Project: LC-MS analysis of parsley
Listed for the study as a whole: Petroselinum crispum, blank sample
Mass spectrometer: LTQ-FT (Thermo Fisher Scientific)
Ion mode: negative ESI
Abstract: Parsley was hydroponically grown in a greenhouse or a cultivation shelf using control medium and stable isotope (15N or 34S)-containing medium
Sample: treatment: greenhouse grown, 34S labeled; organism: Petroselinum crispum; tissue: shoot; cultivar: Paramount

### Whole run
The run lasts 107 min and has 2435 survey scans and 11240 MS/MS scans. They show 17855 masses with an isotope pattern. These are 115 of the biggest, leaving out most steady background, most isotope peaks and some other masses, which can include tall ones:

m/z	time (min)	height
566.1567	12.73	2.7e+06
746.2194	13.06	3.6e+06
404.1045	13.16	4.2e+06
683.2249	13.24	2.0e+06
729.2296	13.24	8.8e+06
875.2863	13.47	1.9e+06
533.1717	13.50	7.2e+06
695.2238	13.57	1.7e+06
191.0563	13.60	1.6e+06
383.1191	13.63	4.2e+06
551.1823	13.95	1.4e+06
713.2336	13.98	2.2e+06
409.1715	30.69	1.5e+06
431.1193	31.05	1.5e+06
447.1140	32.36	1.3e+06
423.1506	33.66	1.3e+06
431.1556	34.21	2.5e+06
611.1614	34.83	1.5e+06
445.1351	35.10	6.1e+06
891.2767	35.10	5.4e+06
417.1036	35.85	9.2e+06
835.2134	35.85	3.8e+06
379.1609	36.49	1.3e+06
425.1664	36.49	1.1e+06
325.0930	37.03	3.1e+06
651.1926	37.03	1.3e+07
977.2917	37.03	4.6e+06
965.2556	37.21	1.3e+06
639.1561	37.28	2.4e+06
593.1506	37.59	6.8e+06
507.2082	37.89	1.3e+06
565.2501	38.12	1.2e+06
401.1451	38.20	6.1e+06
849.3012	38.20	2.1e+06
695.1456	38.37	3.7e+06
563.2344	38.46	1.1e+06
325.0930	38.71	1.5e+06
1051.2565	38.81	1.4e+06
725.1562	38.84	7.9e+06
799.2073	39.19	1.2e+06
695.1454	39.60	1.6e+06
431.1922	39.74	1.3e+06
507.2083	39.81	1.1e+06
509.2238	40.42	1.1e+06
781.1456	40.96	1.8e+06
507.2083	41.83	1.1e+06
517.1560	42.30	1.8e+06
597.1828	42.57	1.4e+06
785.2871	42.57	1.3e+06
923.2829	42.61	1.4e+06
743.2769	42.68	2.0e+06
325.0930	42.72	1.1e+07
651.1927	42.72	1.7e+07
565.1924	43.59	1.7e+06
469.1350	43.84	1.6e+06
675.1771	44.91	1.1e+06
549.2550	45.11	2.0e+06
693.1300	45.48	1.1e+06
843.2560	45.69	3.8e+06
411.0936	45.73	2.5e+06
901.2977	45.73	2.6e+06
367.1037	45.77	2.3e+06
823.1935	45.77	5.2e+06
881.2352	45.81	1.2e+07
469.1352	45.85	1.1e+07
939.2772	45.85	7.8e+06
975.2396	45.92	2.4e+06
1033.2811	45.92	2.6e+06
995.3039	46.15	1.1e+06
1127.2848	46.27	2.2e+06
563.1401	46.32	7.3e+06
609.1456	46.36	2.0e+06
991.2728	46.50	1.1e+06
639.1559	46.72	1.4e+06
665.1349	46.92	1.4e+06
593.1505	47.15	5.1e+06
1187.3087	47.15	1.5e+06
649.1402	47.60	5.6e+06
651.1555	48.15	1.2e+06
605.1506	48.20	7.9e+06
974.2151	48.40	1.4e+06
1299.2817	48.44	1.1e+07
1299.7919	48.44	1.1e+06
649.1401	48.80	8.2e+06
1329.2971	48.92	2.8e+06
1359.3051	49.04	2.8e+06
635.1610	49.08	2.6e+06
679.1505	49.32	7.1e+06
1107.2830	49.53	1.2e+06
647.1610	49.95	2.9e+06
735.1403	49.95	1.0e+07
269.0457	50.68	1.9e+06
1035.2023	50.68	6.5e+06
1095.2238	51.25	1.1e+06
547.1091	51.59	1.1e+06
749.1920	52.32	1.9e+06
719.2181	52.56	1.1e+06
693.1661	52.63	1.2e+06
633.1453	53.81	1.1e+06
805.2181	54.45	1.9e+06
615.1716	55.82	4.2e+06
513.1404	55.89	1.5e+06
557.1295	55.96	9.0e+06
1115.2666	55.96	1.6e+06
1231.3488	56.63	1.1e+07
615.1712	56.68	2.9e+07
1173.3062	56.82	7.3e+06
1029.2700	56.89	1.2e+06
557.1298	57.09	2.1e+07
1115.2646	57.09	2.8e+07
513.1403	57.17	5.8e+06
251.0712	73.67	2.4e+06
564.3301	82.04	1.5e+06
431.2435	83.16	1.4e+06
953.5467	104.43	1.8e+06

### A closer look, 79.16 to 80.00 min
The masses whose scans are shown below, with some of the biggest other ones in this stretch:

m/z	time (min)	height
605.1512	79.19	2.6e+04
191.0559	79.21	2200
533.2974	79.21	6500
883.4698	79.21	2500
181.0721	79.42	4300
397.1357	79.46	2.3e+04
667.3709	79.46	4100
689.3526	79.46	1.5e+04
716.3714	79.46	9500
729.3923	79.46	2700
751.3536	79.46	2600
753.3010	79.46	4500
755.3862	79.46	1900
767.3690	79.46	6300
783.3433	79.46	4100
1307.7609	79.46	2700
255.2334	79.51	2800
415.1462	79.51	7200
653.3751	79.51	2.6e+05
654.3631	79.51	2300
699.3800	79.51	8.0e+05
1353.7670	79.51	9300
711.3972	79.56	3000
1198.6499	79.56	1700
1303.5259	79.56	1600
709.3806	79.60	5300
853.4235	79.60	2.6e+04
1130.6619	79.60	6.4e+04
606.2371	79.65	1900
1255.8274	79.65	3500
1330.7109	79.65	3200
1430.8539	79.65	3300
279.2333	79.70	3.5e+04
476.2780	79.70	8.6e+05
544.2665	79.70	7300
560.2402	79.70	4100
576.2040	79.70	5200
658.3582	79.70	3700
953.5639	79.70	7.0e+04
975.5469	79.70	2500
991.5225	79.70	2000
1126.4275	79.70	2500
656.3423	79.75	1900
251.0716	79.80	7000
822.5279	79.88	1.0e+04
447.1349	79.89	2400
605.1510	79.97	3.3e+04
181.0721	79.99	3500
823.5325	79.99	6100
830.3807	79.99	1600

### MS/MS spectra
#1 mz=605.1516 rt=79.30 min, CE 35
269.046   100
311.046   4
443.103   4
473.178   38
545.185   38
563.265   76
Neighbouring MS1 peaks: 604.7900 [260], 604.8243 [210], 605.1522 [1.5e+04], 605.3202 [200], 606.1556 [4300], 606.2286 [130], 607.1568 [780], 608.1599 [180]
Tentative composition C28H29O15-.

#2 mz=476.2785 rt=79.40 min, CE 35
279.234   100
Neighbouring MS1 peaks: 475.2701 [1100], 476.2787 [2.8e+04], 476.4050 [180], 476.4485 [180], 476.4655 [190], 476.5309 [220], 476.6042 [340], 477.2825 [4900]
Tentative composition C23H43NO7P-.
Peak assignments: 279.234 C18H31O2-

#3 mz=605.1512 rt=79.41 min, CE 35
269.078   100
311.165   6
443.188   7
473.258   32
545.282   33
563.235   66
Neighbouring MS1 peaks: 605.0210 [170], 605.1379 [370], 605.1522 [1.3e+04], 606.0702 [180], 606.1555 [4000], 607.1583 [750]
Tentative composition C28H29O15-. This scan alone may not settle the call. Much of the strong signal is not assigned to this ion.

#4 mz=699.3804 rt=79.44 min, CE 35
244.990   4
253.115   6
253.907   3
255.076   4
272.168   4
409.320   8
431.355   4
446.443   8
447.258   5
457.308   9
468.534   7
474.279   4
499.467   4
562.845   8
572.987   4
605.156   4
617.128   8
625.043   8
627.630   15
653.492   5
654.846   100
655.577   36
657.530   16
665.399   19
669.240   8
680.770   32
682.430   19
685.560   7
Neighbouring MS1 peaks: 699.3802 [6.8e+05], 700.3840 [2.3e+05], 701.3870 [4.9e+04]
Tentative composition C32H59O16-. Much of the strong signal is not assigned to this ion.

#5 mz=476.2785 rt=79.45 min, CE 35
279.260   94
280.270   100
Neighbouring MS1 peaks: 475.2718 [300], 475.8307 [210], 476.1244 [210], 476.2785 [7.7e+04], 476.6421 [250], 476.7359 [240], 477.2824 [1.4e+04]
Tentative composition C23H43NO7P-. This scan alone may not settle the call.

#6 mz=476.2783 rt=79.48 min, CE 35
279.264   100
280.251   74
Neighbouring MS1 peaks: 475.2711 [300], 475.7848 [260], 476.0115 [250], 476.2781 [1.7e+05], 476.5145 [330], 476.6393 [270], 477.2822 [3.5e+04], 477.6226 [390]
Tentative composition C23H43NO7P-. This scan alone may not settle the call.

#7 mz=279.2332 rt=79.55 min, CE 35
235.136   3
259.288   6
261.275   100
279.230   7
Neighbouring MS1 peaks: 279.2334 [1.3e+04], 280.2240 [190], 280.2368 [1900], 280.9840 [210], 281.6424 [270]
Appears at about the same time as scan 2, which has this ion among its fragments, so it may be a piece formed before the scan. Going by this scan only: Tentative composition C18H31O2-. Possibly formed in the source. Much of the strong signal is not assigned to this ion.

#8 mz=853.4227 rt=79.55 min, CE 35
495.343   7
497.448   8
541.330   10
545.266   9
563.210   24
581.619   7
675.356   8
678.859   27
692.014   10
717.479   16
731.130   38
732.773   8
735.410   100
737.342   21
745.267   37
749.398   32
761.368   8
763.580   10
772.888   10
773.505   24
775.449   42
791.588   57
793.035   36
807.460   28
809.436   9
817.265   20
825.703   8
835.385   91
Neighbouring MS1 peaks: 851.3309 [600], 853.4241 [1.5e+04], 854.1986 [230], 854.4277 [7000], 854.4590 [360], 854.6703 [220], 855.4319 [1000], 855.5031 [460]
Tentative composition C43H65O17-. This scan alone may not settle the call. Much of the strong signal is not assigned to this ion.

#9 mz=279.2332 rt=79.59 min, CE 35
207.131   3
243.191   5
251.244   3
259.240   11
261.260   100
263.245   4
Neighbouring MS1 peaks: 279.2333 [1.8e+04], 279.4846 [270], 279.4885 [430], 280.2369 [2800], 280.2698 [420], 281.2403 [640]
Comes out with scan 2, whose fragments include this mass, so it may be a piece formed before the scan. Without that clue: Tentative composition C18H31O2-. Much of the strong signal is not assigned to this ion.

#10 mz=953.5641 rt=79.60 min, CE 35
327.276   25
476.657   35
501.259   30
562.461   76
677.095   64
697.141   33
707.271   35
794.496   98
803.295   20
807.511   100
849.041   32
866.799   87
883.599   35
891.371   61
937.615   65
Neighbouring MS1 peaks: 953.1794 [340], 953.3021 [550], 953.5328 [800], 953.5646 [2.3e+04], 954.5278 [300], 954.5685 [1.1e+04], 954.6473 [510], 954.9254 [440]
Tentative composition C46H87N2O14P2-. Another ion of the same compound would help confirm this. Much of the strong signal is not assigned to this ion.

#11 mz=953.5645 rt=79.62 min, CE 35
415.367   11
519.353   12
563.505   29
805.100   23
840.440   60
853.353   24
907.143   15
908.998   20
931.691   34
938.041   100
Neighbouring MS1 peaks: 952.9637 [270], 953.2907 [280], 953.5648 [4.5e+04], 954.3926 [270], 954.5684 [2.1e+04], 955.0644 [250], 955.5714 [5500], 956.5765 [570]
Tentative composition C46H87N2O14P2-. Another ion of the same compound would help confirm this. Much of the strong signal is not assigned to this ion.

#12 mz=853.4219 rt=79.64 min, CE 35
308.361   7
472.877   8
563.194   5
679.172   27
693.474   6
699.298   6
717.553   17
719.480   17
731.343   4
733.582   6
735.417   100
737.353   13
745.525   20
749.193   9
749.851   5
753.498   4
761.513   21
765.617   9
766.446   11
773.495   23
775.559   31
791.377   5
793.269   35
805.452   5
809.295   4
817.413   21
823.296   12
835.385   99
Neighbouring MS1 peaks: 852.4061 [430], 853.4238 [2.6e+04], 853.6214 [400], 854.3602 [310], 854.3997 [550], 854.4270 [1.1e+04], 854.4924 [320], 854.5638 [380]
Tentative composition C43H65O17-. Much of the strong signal is not assigned to this ion.

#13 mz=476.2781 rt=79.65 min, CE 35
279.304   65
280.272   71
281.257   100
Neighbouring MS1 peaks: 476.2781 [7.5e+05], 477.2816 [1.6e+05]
Tentative composition C23H43NO7P-. This scan alone may not settle the call.

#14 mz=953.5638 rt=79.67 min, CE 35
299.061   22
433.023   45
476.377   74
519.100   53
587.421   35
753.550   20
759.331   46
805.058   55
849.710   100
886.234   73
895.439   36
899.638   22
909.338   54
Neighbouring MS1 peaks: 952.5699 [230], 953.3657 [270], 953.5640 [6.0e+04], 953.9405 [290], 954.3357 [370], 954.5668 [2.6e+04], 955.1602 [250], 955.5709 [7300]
Tentative composition C46H87N2O14P2-. Another ion of the same compound would help confirm this. Much of the strong signal is not assigned to this ion.

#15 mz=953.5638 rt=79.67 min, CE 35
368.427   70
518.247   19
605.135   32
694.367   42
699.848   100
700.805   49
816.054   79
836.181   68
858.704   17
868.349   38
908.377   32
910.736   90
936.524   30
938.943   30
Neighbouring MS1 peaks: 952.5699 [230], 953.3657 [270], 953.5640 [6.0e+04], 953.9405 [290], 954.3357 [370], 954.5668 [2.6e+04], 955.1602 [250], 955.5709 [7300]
Tentative composition C46H87N2O14P2-. Another ion of the same compound would help confirm this. Much of the strong signal is not assigned to this ion.

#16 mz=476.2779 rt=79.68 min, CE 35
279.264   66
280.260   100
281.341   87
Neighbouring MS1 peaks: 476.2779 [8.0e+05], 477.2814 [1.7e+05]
Tentative composition C23H43NO7P-. This scan alone may not settle the call.

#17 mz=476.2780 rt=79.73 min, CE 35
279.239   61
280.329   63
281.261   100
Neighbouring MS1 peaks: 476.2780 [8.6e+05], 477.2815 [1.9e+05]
Tentative composition C23H43NO7P-.

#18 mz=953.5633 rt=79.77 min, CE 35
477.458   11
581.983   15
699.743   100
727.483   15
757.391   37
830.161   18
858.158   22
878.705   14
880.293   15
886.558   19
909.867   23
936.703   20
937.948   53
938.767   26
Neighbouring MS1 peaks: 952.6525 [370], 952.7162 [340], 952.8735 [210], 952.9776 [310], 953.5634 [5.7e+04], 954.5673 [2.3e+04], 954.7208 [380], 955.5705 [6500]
Tentative composition C46H87N2O14P2-. Another ion of the same compound would help confirm this. Much of the strong signal is not assigned to this ion.

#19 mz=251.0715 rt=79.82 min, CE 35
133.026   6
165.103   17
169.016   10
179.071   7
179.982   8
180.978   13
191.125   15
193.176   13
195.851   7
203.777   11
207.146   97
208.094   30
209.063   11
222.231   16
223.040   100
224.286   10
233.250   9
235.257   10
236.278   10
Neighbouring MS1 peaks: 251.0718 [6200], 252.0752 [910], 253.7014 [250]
Mass differences fit C2H4 to 223.040.

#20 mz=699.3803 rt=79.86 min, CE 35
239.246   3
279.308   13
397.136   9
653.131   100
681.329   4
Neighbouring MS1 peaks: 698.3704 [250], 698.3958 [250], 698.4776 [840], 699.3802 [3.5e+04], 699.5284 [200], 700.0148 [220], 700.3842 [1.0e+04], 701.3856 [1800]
Tentative composition C32H59O16-. Much of the strong signal is not assigned to this ion.

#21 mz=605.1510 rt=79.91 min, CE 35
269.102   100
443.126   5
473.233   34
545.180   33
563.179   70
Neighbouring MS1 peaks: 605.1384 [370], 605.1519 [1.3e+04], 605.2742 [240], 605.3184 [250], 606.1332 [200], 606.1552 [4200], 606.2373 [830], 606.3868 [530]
Composition C28H29O15-; not identified further. This scan alone may not settle the call. Much of the strong signal is not assigned to this ion.

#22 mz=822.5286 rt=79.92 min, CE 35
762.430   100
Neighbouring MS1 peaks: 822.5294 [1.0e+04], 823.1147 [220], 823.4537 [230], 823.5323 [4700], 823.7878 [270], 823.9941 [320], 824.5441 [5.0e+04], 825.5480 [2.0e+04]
Tentative composition C45H77NO10P-. Much of the strong signal is not assigned to this ion.

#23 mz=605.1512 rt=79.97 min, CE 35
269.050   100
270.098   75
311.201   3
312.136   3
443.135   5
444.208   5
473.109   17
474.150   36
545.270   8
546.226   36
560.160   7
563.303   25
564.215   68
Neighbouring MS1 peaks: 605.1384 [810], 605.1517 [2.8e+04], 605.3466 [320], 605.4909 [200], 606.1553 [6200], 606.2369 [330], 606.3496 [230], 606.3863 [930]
Composition C28H29O15-; not identified further. This scan alone may not settle the call.

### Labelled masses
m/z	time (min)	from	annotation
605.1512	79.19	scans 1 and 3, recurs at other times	tentatively C28H29O15- (perhaps background, or a peak's tail)
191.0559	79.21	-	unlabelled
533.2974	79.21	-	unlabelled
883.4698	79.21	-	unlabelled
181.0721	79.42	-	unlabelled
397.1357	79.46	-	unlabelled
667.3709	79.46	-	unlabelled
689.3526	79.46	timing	probably [M+Cl]- of the molecule that gives 699.3800 (tentatively C31H58O14)
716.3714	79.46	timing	probably [M+NO3]- of the molecule that gives 699.3800 (tentatively C31H58O14)
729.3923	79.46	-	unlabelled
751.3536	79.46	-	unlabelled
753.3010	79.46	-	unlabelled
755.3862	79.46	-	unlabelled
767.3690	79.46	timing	probably [M+HCOO+HCOONa]- of the molecule that gives 699.3800 (tentatively C31H58O14)
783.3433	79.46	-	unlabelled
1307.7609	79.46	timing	probably [2M-H]- of the molecule that gives 699.3800 (tentatively C31H58O14)
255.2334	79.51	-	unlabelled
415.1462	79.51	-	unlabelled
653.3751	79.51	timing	probably [M-H]- of the molecule that gives 699.3800 (tentatively C31H58O14)
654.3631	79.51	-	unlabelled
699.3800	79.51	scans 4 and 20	tentatively C32H59O16- (the spectrum may be mixed), which with 653.3751, 689.3526, 716.3714, 767.3690 and 1307.7609 fits [M+HCOO]- of C31H58O14
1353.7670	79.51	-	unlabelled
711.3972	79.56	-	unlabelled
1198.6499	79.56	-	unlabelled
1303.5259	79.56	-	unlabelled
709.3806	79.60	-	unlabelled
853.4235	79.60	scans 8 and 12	tentatively C43H65O17- (the spectrum may be mixed)
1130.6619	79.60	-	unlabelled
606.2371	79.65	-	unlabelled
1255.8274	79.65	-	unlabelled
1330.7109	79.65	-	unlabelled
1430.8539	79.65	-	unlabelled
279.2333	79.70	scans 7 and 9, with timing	C18H31O2-, probably an in-source fragment of the molecule that gives 476.2780 (tentatively C23H44NO7P)
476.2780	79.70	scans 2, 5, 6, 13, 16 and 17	tentatively C23H43NO7P-, which with 544.2665, 975.5469 and 279.2333 fits [M-H]- of C23H44NO7P
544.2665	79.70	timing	probably [M-H+HCOONa]- of the molecule that gives 476.2780 (tentatively C23H44NO7P)
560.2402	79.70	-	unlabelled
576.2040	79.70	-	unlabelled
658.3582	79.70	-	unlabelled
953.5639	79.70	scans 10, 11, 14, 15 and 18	tentatively C46H87N2O14P2- (the spectrum may be mixed)
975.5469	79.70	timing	probably [2M+Na-2H]- of the molecule that gives 476.2780 (tentatively C23H44NO7P)
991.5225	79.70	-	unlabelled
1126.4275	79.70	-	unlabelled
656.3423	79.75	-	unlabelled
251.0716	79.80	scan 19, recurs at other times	unlabelled (perhaps background, or a peak's tail)
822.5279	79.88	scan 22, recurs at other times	tentatively C45H77NO10P- (the spectrum may be mixed) (perhaps background, or a peak's tail)
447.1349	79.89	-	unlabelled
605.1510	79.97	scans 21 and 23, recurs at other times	probably C28H29O15- (the spectrum may be mixed) (perhaps background, or a peak's tail)
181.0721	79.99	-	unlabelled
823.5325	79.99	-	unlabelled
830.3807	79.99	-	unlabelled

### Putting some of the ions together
- At 79.51 min, 6 masses probably come from one molecule, C31H58O14: 699.3800 [M+HCOO]-, 653.3751 [M-H]-, 689.3526 [M+Cl]-, 716.3714 [M+NO3]-, 767.3690 [M+HCOO+HCOONa]- and 1307.7609 [2M-H]-.
- At 79.70 min, 4 masses probably come from one molecule, C23H44NO7P: 476.2780 [M-H]-, 544.2665 [M-H+HCOONa]-, 975.5469 [2M+Na-2H]- and 279.2333 fragment.